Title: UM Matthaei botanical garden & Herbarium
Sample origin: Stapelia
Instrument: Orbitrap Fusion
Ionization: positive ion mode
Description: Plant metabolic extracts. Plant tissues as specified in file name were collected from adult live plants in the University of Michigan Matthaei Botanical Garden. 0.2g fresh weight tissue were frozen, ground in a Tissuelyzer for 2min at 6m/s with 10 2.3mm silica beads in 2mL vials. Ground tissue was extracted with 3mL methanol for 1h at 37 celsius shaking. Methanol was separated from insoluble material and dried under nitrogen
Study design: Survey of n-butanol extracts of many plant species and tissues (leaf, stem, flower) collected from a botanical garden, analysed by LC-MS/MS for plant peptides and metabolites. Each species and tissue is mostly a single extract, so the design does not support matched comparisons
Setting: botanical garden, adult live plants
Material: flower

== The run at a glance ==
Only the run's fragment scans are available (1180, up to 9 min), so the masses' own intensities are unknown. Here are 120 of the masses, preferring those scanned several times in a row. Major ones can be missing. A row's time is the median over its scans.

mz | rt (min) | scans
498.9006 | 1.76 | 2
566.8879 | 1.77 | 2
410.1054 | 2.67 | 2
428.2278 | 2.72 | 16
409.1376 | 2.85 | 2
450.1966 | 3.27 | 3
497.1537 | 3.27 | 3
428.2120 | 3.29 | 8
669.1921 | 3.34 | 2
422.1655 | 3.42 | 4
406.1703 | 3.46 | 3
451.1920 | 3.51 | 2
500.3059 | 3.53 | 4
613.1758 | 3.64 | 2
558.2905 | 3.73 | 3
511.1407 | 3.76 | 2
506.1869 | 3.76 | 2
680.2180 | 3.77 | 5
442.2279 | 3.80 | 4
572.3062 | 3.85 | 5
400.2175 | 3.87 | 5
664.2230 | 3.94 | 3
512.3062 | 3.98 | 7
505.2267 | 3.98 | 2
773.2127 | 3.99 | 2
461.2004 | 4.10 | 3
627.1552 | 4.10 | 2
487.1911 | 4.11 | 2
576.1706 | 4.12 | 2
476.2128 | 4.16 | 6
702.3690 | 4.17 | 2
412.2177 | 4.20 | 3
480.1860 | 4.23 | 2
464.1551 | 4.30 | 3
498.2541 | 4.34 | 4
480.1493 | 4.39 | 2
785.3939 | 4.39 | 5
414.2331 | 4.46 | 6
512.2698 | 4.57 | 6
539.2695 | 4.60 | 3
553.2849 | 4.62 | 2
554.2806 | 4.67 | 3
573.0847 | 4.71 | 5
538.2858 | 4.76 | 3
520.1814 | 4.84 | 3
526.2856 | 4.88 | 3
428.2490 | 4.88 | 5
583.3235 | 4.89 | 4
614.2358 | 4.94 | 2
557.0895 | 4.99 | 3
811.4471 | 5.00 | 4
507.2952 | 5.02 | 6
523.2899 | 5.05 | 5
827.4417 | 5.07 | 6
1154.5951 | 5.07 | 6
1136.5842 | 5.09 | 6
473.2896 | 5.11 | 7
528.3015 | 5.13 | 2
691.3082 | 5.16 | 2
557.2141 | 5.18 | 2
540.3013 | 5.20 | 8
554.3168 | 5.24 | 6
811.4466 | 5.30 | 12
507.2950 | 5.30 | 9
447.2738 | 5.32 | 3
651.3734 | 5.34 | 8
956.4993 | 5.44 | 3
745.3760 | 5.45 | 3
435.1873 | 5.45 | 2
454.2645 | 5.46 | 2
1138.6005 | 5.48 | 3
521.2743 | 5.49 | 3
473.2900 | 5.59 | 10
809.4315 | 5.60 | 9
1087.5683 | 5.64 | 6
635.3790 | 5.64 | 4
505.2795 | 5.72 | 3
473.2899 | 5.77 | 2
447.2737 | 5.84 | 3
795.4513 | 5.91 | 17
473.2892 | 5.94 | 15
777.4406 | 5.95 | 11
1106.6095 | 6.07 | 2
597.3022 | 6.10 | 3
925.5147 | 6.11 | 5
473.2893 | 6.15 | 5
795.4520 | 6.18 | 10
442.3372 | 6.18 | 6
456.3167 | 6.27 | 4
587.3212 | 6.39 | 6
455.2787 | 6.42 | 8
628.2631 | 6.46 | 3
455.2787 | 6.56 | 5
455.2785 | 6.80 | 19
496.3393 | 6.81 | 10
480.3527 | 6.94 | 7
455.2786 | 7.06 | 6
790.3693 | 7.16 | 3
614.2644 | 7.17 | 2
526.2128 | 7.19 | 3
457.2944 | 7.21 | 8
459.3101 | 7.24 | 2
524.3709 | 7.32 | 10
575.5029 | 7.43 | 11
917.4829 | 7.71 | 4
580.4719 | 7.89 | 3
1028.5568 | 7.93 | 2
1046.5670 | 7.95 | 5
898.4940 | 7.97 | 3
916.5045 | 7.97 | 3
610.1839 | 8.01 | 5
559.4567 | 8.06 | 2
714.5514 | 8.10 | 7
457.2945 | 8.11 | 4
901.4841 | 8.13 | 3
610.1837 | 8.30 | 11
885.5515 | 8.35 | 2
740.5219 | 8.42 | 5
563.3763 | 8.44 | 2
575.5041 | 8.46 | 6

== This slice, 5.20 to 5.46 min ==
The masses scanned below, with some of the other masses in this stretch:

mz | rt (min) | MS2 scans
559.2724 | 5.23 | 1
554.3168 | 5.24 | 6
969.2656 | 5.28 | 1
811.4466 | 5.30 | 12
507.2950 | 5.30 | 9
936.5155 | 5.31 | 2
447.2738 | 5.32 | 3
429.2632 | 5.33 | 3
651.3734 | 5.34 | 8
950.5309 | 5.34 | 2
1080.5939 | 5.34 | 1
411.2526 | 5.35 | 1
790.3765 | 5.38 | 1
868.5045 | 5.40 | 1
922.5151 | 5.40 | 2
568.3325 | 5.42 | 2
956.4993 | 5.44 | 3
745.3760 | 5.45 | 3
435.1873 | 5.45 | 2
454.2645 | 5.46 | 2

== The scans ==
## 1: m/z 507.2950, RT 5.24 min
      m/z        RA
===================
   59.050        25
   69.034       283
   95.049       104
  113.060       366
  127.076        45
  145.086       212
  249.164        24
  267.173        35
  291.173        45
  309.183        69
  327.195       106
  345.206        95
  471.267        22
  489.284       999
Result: C28H43O8+; most likely C28H42O8 as [M+H]+. No structure assigned. Confidence 0.88. Class: Steroids and steroid derivatives.
Structure candidates for C28H42O8 [M+H]+, most likely first: COC1CC(OC2CCC3(C)C(=CCC4C3C(=O)C3(O)OC(C)C5CCC4(O)C53C)C2)OC(C)C1O, p=0.07; COC1CC(OC2CCC3(C)C(=CCC4(O)C3C(=O)C3OC(C)C5CCC4(O)C35C)C2)OC(C)C1O, p=0.06; not listed, p=0.87
Assigned peaks: 69.034 C4H5O+; 95.049 C6H7O+; 113.060 C6H9O2+; 127.076 C7H11O2+; 145.086 C7H13O3+; 327.195 C21H27O3+; 345.206 C21H29O4+; 489.284 C28H41O7+

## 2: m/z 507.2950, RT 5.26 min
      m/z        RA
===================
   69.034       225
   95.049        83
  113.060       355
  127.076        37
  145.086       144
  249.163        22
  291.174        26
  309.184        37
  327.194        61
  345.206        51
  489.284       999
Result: C28H43O8+; most likely C28H42O8 as [M+H]+. No structure assigned. Confidence 0.88. Class: Steroids and steroid derivatives.
Structure candidates for C28H42O8 [M+H]+, most likely first: COC1CC(OC2CCC3(C)C(=CCC4C3C(=O)C3(O)OC(C)C5CCC4(O)C53C)C2)OC(C)C1O, p=0.07; COC1CC(OC2CCC3(C)C(=CCC4(O)C3C(=O)C3OC(C)C5CCC4(O)C35C)C2)OC(C)C1O, p=0.06; not listed, p=0.87
Assigned peaks: 69.034 C4H5O+; 95.049 C6H7O+; 113.060 C6H9O2+; 145.086 C7H13O3+; 327.194 C21H27O3+; 345.206 C21H29O4+; 489.284 C28H41O7+

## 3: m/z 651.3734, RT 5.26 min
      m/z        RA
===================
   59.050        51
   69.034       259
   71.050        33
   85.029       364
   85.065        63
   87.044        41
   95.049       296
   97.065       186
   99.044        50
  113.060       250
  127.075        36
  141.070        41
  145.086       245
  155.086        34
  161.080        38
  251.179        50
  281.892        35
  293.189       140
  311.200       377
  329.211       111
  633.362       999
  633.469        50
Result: C35H55O11+; most likely C35H54O11 as [M+H]+. No structure assigned. Confidence 0.74.
Assigned peaks: 59.050 C3H7O+; 69.034 C4H5O+; 85.029 C4H5O2+; 85.065 C5H9O+; 87.044 C4H7O2+; 95.049 C6H7O+; 97.065 C6H9O+; 99.044 C5H7O2+; 113.060 C6H9O2+; 141.070 C11H9+; 145.086 C7H13O3+; 251.179 C19H23+; 311.200 C21H27O2+; 329.211 C21H29O3+; 633.362 C35H53O10+

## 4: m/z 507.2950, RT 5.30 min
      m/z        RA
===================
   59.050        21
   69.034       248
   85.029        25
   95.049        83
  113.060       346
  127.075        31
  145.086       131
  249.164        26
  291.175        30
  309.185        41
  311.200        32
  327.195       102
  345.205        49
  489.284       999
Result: C28H43O8+; most likely C28H42O8 as [M+H]+. No structure assigned. Confidence 0.88. Class: Steroids and steroid derivatives.
Structure candidates for C28H42O8 [M+H]+, most likely first: COC1CC(OC2CCC3(C)C(=CCC4C3C(=O)C3(O)OC(C)C5CCC4(O)C53C)C2)OC(C)C1O, p=0.07; COC1CC(OC2CCC3(C)C(=CCC4(O)C3C(=O)C3OC(C)C5CCC4(O)C35C)C2)OC(C)C1O, p=0.06; not listed, p=0.87
Assigned peaks: 69.034 C4H5O+; 95.049 C6H7O+; 113.060 C6H9O2+; 145.086 C7H13O3+; 327.195 C21H27O3+; 489.284 C28H41O7+

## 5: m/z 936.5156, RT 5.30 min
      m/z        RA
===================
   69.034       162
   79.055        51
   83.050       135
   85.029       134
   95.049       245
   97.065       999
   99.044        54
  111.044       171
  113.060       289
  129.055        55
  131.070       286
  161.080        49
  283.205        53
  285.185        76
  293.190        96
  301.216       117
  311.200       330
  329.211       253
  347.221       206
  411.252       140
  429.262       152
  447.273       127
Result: C45H78NO19+; most likely C45H74O19 as [M+NH4]+. No structure assigned. Confidence 0.93. Class: Steroids and steroid derivatives.
Assigned peaks: 69.034 C4H5O+; 79.055 C6H7+; 83.050 C5H7O+; 85.029 C4H5O2+; 95.049 C6H7O+; 97.065 C6H9O+; 99.044 C5H7O2+; 111.044 C6H7O2+; 113.060 C6H9O2+; 129.055 C6H9O3+; 131.070 C6H11O3+; 161.080 C7H13O4+; 283.205 C20H27O+; 285.185 C19H25O2+; 293.190 C21H25O+; 301.216 C20H29O2+; 311.200 C21H27O2+; 329.211 C21H29O3+; 347.221 C21H31O4+; 411.252 C26H35O4+; 429.262 C26H37O5+; 447.273 C26H39O6+

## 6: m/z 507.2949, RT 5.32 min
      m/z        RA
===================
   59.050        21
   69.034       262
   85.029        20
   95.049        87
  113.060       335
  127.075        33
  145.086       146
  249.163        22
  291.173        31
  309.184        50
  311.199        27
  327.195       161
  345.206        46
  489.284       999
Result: C28H43O8+; most likely C28H42O8 as [M+H]+. No structure assigned. Confidence 0.88. Class: Steroids and steroid derivatives.
Structure candidates for C28H42O8 [M+H]+, most likely first: COC1CC(OC2CCC3(C)C(=CCC4C3C(=O)C3(O)OC(C)C5CCC4(O)C53C)C2)OC(C)C1O, p=0.07; COC1CC(OC2CCC3(C)C(=CCC4(O)C3C(=O)C3OC(C)C5CCC4(O)C35C)C2)OC(C)C1O, p=0.06; not listed, p=0.87
Assigned peaks: 69.034 C4H5O+; 95.049 C6H7O+; 113.060 C6H9O2+; 145.086 C7H13O3+; 327.195 C21H27O3+; 345.206 C21H29O4+; 489.284 C28H41O7+

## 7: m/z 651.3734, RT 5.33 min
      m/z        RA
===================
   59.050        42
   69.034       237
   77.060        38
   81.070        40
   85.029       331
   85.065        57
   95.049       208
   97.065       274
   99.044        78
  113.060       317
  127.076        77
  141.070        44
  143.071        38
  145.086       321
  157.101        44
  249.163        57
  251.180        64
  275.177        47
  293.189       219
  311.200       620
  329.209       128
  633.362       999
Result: C35H55O11+; most likely C35H54O11 as [M+H]+. No structure assigned. Confidence 0.74.
Assigned peaks: 59.050 C3H7O+; 69.034 C4H5O+; 81.070 C6H9+; 85.029 C4H5O2+; 85.065 C5H9O+; 95.049 C6H7O+; 97.065 C6H9O+; 99.044 C5H7O2+; 113.060 C6H9O2+; 127.076 C7H11O2+; 141.070 C11H9+; 145.086 C7H13O3+; 157.101 C12H13+; 249.163 C19H21+; 251.180 C19H23+; 293.189 C21H25O+; 311.200 C21H27O2+; 633.362 C35H53O10+

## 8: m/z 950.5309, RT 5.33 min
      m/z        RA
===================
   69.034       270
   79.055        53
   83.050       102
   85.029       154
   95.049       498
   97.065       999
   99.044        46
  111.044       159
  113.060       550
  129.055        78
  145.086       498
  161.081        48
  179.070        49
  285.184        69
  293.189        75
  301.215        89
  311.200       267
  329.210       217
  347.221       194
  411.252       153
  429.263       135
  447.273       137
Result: C46H80NO19+; most likely C46H76O19 as [M+NH4]+. No structure assigned. Confidence 0.98. Class: Steroids and steroid derivatives.
Assigned peaks: 69.034 C4H5O+; 79.055 C6H7+; 83.050 C5H7O+; 85.029 C4H5O2+; 95.049 C6H7O+; 97.065 C6H9O+; 99.044 C5H7O2+; 111.044 C6H7O2+; 113.060 C6H9O2+; 129.055 C6H9O3+; 145.086 C7H13O3+; 161.081 C7H13O4+; 179.070 C10H11O3+; 285.184 C19H25O2+; 293.189 C21H25O+; 301.215 C20H29O2+; 311.200 C21H27O2+; 329.210 C21H29O3+; 347.221 C21H31O4+; 411.252 C26H35O4+; 429.263 C26H37O5+; 447.273 C26H39O6+

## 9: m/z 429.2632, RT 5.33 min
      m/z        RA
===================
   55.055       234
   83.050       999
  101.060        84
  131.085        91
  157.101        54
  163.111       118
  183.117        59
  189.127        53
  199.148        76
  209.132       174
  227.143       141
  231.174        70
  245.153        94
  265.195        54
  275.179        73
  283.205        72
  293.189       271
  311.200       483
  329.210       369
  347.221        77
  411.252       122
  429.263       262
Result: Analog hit: vibsanin B | CC(C)=CCCC1(C)C=CC(OC(=O)C=C(C)C)C(C)(O)C=CC(=O)C(CO)=CC1 | [M+H-H2O]+ | delta +30.0106 | +CH2O. Ion formula C26H37O5+. The scaffold is a hypothesis.
Assigned peaks: 55.055 C4H7+; 83.050 C5H7O+; 131.085 C10H11+; 157.101 C12H13+; 163.111 C11H15O+; 183.117 C14H15+; 189.127 C13H17O+; 227.143 C16H19O+; 231.174 C16H23O+; 283.205 C20H27O+; 293.189 C21H25O+; 311.200 C21H27O2+; 329.210 C21H29O3+; 411.252 C26H35O4+; 429.263 C26H37O5+ precursor

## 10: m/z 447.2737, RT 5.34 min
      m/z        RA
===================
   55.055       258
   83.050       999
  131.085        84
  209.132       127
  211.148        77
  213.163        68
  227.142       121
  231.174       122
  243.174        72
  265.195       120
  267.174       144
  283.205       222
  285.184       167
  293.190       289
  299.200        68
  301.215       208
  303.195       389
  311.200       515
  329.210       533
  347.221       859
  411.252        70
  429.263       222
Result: Ion formula C26H39O6+; adduct and structure open. Confidence 1.00.
Assigned peaks: 55.055 C4H7+; 83.050 C5H7O+; 131.085 C10H11+; 209.132 C16H17+; 211.148 C16H19+; 213.163 C16H21+; 227.142 C16H19O+; 231.174 C16H23O+; 243.174 C17H23O+; 265.195 C20H25+; 267.174 C19H23O+; 283.205 C20H27O+; 285.184 C19H25O2+; 299.200 C20H27O2+; 301.215 C20H29O2+; 303.195 C19H27O3+; 311.200 C21H27O2+; 329.210 C21H29O3+; 347.221 C21H31O4+; 411.252 C26H35O4+; 429.263 C26H37O5+

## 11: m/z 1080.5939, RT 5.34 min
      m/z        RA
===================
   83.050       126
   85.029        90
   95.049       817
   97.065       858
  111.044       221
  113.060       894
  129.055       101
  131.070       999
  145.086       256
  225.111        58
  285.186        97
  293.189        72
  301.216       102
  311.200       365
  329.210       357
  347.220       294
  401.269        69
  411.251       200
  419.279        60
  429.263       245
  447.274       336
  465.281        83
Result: Tentative composition C52H90NO22+. Confidence 0.83.
Assigned peaks: 83.050 C5H7O+; 85.029 C4H5O2+; 95.049 C6H7O+; 97.065 C6H9O+; 111.044 C6H7O2+; 113.060 C6H9O2+; 129.055 C6H9O3+; 131.070 C6H11O3+; 145.086 C7H13O3+; 225.111 C12H17O4+; 285.186 C19H25O2+; 293.189 C21H25O+; 301.216 C20H29O2+; 311.200 C21H27O2+; 329.210 C21H29O3+; 347.220 C21H31O4+; 401.269 C25H37O4+; 411.251 C26H35O4+; 419.279 C25H39O5+; 429.263 C26H37O5+; 447.274 C26H39O6+; 465.281 C33H37O2+

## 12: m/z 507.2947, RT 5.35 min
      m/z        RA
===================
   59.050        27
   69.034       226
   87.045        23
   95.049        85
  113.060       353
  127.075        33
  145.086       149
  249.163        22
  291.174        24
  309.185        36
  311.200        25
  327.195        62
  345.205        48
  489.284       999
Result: C28H43O8+; most likely C28H42O8 as [M+H]+. No structure assigned. Confidence 0.88. Class: Steroids and steroid derivatives.
Structure candidates for C28H42O8 [M+H]+, most likely first: COC1CC(OC2CCC3(C)C(=CCC4C3C(=O)C3(O)OC(C)C5CCC4(O)C53C)C2)OC(C)C1O, p=0.07; COC1CC(OC2CCC3(C)C(=CCC4(O)C3C(=O)C3OC(C)C5CCC4(O)C35C)C2)OC(C)C1O, p=0.06; not listed, p=0.87
Assigned peaks: 69.034 C4H5O+; 95.049 C6H7O+; 113.060 C6H9O2+; 145.086 C7H13O3+; 327.195 C21H27O3+; 345.205 C21H29O4+; 489.284 C28H41O7+

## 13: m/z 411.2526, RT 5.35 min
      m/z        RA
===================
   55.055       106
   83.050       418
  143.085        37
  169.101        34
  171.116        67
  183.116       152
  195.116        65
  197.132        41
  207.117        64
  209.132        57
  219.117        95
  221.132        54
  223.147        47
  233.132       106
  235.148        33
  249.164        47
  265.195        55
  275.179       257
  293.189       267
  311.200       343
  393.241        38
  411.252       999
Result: Ion formula C26H35O4+; adduct and structure open. Confidence 0.97.
Assigned peaks: 55.055 C4H7+; 83.050 C5H7O+; 143.085 C11H11+; 169.101 C13H13+; 183.116 C14H15+; 195.116 C15H15+; 197.132 C15H17+; 207.117 C16H15+; 209.132 C16H17+; 219.117 C17H15+; 221.132 C17H17+; 223.147 C17H19+; 233.132 C18H17+; 235.148 C18H19+; 249.164 C19H21+; 265.195 C20H25+; 275.179 C21H23+; 293.189 C21H25O+; 311.200 C21H27O2+; 393.241 C26H33O3+; 411.252 C26H35O4+ precursor

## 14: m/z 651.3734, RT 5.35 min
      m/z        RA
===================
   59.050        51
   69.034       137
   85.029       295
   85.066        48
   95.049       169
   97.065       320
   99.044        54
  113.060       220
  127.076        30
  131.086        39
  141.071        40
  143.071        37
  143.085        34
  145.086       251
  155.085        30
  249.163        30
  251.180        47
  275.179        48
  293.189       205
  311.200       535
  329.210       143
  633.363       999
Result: C35H55O11+; most likely C35H54O11 as [M+H]+. No structure assigned. Confidence 0.74.
Assigned peaks: 59.050 C3H7O+; 69.034 C4H5O+; 85.029 C4H5O2+; 85.066 C5H9O+; 95.049 C6H7O+; 97.065 C6H9O+; 99.044 C5H7O2+; 113.060 C6H9O2+; 145.086 C7H13O3+; 251.180 C19H23+; 275.179 C21H23+; 293.189 C21H25O+; 311.200 C21H27O2+; 329.210 C21H29O3+; 633.363 C35H53O10+

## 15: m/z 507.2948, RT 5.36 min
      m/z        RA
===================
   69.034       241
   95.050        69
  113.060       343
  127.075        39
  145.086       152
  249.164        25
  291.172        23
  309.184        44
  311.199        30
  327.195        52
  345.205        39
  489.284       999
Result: C28H43O8+; most likely C28H42O8 as [M+H]+. No structure assigned. Confidence 0.88. Class: Steroids and steroid derivatives.
Structure candidates for C28H42O8 [M+H]+, most likely first: COC1CC(OC2CCC3(C)C(=CCC4C3C(=O)C3(O)OC(C)C5CCC4(O)C53C)C2)OC(C)C1O, p=0.07; COC1CC(OC2CCC3(C)C(=CCC4(O)C3C(=O)C3OC(C)C5CCC4(O)C35C)C2)OC(C)C1O, p=0.06; not listed, p=0.87
Assigned peaks: 69.034 C4H5O+; 95.050 C6H7O+; 113.060 C6H9O2+; 145.086 C7H13O3+; 327.195 C21H27O3+; 489.284 C28H41O7+

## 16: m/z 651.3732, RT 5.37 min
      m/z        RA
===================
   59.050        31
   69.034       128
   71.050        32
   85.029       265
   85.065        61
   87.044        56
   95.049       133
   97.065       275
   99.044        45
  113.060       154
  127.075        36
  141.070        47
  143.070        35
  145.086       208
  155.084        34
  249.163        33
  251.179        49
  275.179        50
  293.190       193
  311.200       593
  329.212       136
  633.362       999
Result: C35H55O11+; most likely C35H54O11 as [M+H]+. No structure assigned. Confidence 0.74.
Assigned peaks: 69.034 C4H5O+; 85.029 C4H5O2+; 85.065 C5H9O+; 87.044 C4H7O2+; 95.049 C6H7O+; 97.065 C6H9O+; 99.044 C5H7O2+; 113.060 C6H9O2+; 141.070 C11H9+; 145.086 C7H13O3+; 251.179 C19H23+; 275.179 C21H23+; 293.190 C21H25O+; 311.200 C21H27O2+; 329.212 C21H29O3+; 633.362 C35H53O10+

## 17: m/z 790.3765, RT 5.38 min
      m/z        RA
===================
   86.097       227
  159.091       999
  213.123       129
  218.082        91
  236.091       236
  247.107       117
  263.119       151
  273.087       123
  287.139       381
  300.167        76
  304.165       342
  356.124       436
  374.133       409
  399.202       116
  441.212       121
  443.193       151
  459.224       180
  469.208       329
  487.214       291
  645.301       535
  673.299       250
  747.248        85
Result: Low-mass fragments fit 159.091 C10H11N2+, 86.097 C5H12N+. No confident formula. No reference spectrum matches.

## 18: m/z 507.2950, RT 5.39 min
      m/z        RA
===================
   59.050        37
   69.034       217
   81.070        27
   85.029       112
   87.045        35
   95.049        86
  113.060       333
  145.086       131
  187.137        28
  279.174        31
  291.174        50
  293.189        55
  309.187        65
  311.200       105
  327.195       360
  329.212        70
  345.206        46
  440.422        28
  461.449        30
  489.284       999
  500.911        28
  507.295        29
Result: C28H43O8+; most likely C28H42O8 as [M+H]+. No structure assigned. Confidence 0.88. Class: Steroids and steroid derivatives.
Structure candidates for C28H42O8 [M+H]+, most likely first: COC1CC(OC2CCC3(C)C(=CCC4C3C(=O)C3(O)OC(C)C5CCC4(O)C53C)C2)OC(C)C1O, p=0.07; COC1CC(OC2CCC3(C)C(=CCC4(O)C3C(=O)C3OC(C)C5CCC4(O)C35C)C2)OC(C)C1O, p=0.06; not listed, p=0.87
Assigned peaks: 69.034 C4H5O+; 85.029 C4H5O2+; 95.049 C6H7O+; 113.060 C6H9O2+; 145.086 C7H13O3+; 311.200 C21H27O2+; 327.195 C21H27O3+; 329.212 C21H29O3+; 345.206 C21H29O4+; 489.284 C28H41O7+; 507.295 C28H43O8+ precursor

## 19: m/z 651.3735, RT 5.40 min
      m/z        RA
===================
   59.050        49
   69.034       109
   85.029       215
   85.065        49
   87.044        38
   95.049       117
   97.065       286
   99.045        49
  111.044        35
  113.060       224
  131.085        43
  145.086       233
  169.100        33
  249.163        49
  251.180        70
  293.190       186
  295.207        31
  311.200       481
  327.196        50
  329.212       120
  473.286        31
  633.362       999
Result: C35H55O11+; most likely C35H54O11 as [M+H]+. No structure assigned. Confidence 0.74.
Assigned peaks: 59.050 C3H7O+; 69.034 C4H5O+; 85.029 C4H5O2+; 85.065 C5H9O+; 95.049 C6H7O+; 97.065 C6H9O+; 99.045 C5H7O2+; 113.060 C6H9O2+; 131.085 C10H11+; 145.086 C7H13O3+; 249.163 C19H21+; 251.180 C19H23+; 293.190 C21H25O+; 311.200 C21H27O2+; 327.196 C21H27O3+; 329.212 C21H29O3+; 633.362 C35H53O10+

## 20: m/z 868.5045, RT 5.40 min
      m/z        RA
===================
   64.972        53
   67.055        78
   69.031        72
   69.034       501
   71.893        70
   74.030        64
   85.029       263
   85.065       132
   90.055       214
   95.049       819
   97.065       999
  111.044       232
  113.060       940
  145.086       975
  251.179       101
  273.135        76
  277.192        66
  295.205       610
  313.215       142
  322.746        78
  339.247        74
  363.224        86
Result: Ion formula C45H74NO15+; adduct and structure open. Confidence 0.90.
Assigned peaks: 67.055 C5H7+; 69.034 C4H5O+; 85.029 C4H5O2+; 85.065 C5H9O+; 95.049 C6H7O+; 97.065 C6H9O+; 111.044 C6H7O2+; 113.060 C6H9O2+; 145.086 C7H13O3+; 251.179 C19H23+; 295.205 C21H27O+; 313.215 C21H29O2+

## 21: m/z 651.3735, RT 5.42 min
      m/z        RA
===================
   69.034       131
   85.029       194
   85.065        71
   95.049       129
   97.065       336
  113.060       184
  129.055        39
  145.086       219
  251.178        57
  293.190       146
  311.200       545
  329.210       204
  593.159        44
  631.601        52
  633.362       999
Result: C35H55O11+; most likely C35H54O11 as [M+H]+. No structure assigned. Confidence 0.74.
Assigned peaks: 69.034 C4H5O+; 85.029 C4H5O2+; 85.065 C5H9O+; 95.049 C6H7O+; 97.065 C6H9O+; 113.060 C6H9O2+; 145.086 C7H13O3+; 293.190 C21H25O+; 311.200 C21H27O2+; 633.362 C35H53O10+

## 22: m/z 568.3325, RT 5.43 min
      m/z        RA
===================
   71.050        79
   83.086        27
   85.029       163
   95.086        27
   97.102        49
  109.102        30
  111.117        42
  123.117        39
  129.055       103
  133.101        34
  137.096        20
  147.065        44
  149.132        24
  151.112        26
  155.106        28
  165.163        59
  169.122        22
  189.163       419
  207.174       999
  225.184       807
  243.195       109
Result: C26H50NO12+; most likely C26H46O12 as [M+NH4]+. No structure assigned. Confidence 1.00.
Assigned peaks: 71.050 C4H7O+; 85.029 C4H5O2+; 97.102 C7H13+; 111.117 C8H15+; 129.055 C6H9O3+; 147.065 C6H11O4+; 165.163 C12H21+; 189.163 C14H21+; 207.174 C14H23O+; 225.184 C14H25O2+; 243.195 C14H27O3+

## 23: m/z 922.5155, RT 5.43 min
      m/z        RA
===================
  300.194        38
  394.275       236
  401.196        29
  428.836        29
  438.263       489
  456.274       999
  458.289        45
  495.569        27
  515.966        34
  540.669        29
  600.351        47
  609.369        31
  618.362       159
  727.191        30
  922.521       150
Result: Tentative composition C48H76NO16+. This ion alone may not settle the call. Confidence 0.71.
Assigned peaks: 394.275 C26H36NO2+; 438.263 C27H36NO4+; 456.274 C27H38NO5+; 458.289 C27H40NO5+; 922.521 C48H76NO16+ precursor

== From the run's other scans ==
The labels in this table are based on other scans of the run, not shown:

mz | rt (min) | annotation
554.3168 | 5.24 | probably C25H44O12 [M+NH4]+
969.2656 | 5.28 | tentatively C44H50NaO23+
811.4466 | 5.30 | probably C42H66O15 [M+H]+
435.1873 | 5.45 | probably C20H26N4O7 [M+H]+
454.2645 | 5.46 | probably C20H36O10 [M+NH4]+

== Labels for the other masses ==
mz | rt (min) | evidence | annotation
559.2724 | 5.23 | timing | probably [M+Na]+ of the molecule that gives 554.3168 (C25H44O12)
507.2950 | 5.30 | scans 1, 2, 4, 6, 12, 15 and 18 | probably C28H42O8 [M+H]+
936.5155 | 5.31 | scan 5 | probably C45H74O19 [M+NH4]+
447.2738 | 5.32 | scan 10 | C26H39O6+
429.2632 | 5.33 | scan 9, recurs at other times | C26H37O5+ (perhaps background, or a peak's tail)
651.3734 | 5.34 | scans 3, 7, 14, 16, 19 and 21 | probably C35H54O11 [M+H]+
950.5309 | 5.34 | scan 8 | probably C46H76O19 [M+NH4]+
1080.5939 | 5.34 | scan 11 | tentatively C52H90NO22+
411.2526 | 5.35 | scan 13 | C26H35O4+
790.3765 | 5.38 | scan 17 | no label
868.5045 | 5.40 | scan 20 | C45H74NO15+
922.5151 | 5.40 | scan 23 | tentatively C48H76NO16+
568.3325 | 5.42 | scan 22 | probably C26H46O12 [M+NH4]+
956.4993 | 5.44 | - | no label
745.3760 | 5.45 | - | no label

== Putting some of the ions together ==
- At 5.24 min, 2 masses probably come from one molecule, C25H44O12: 554.3168 [M+NH4]+ and 559.2724 [M+Na]+.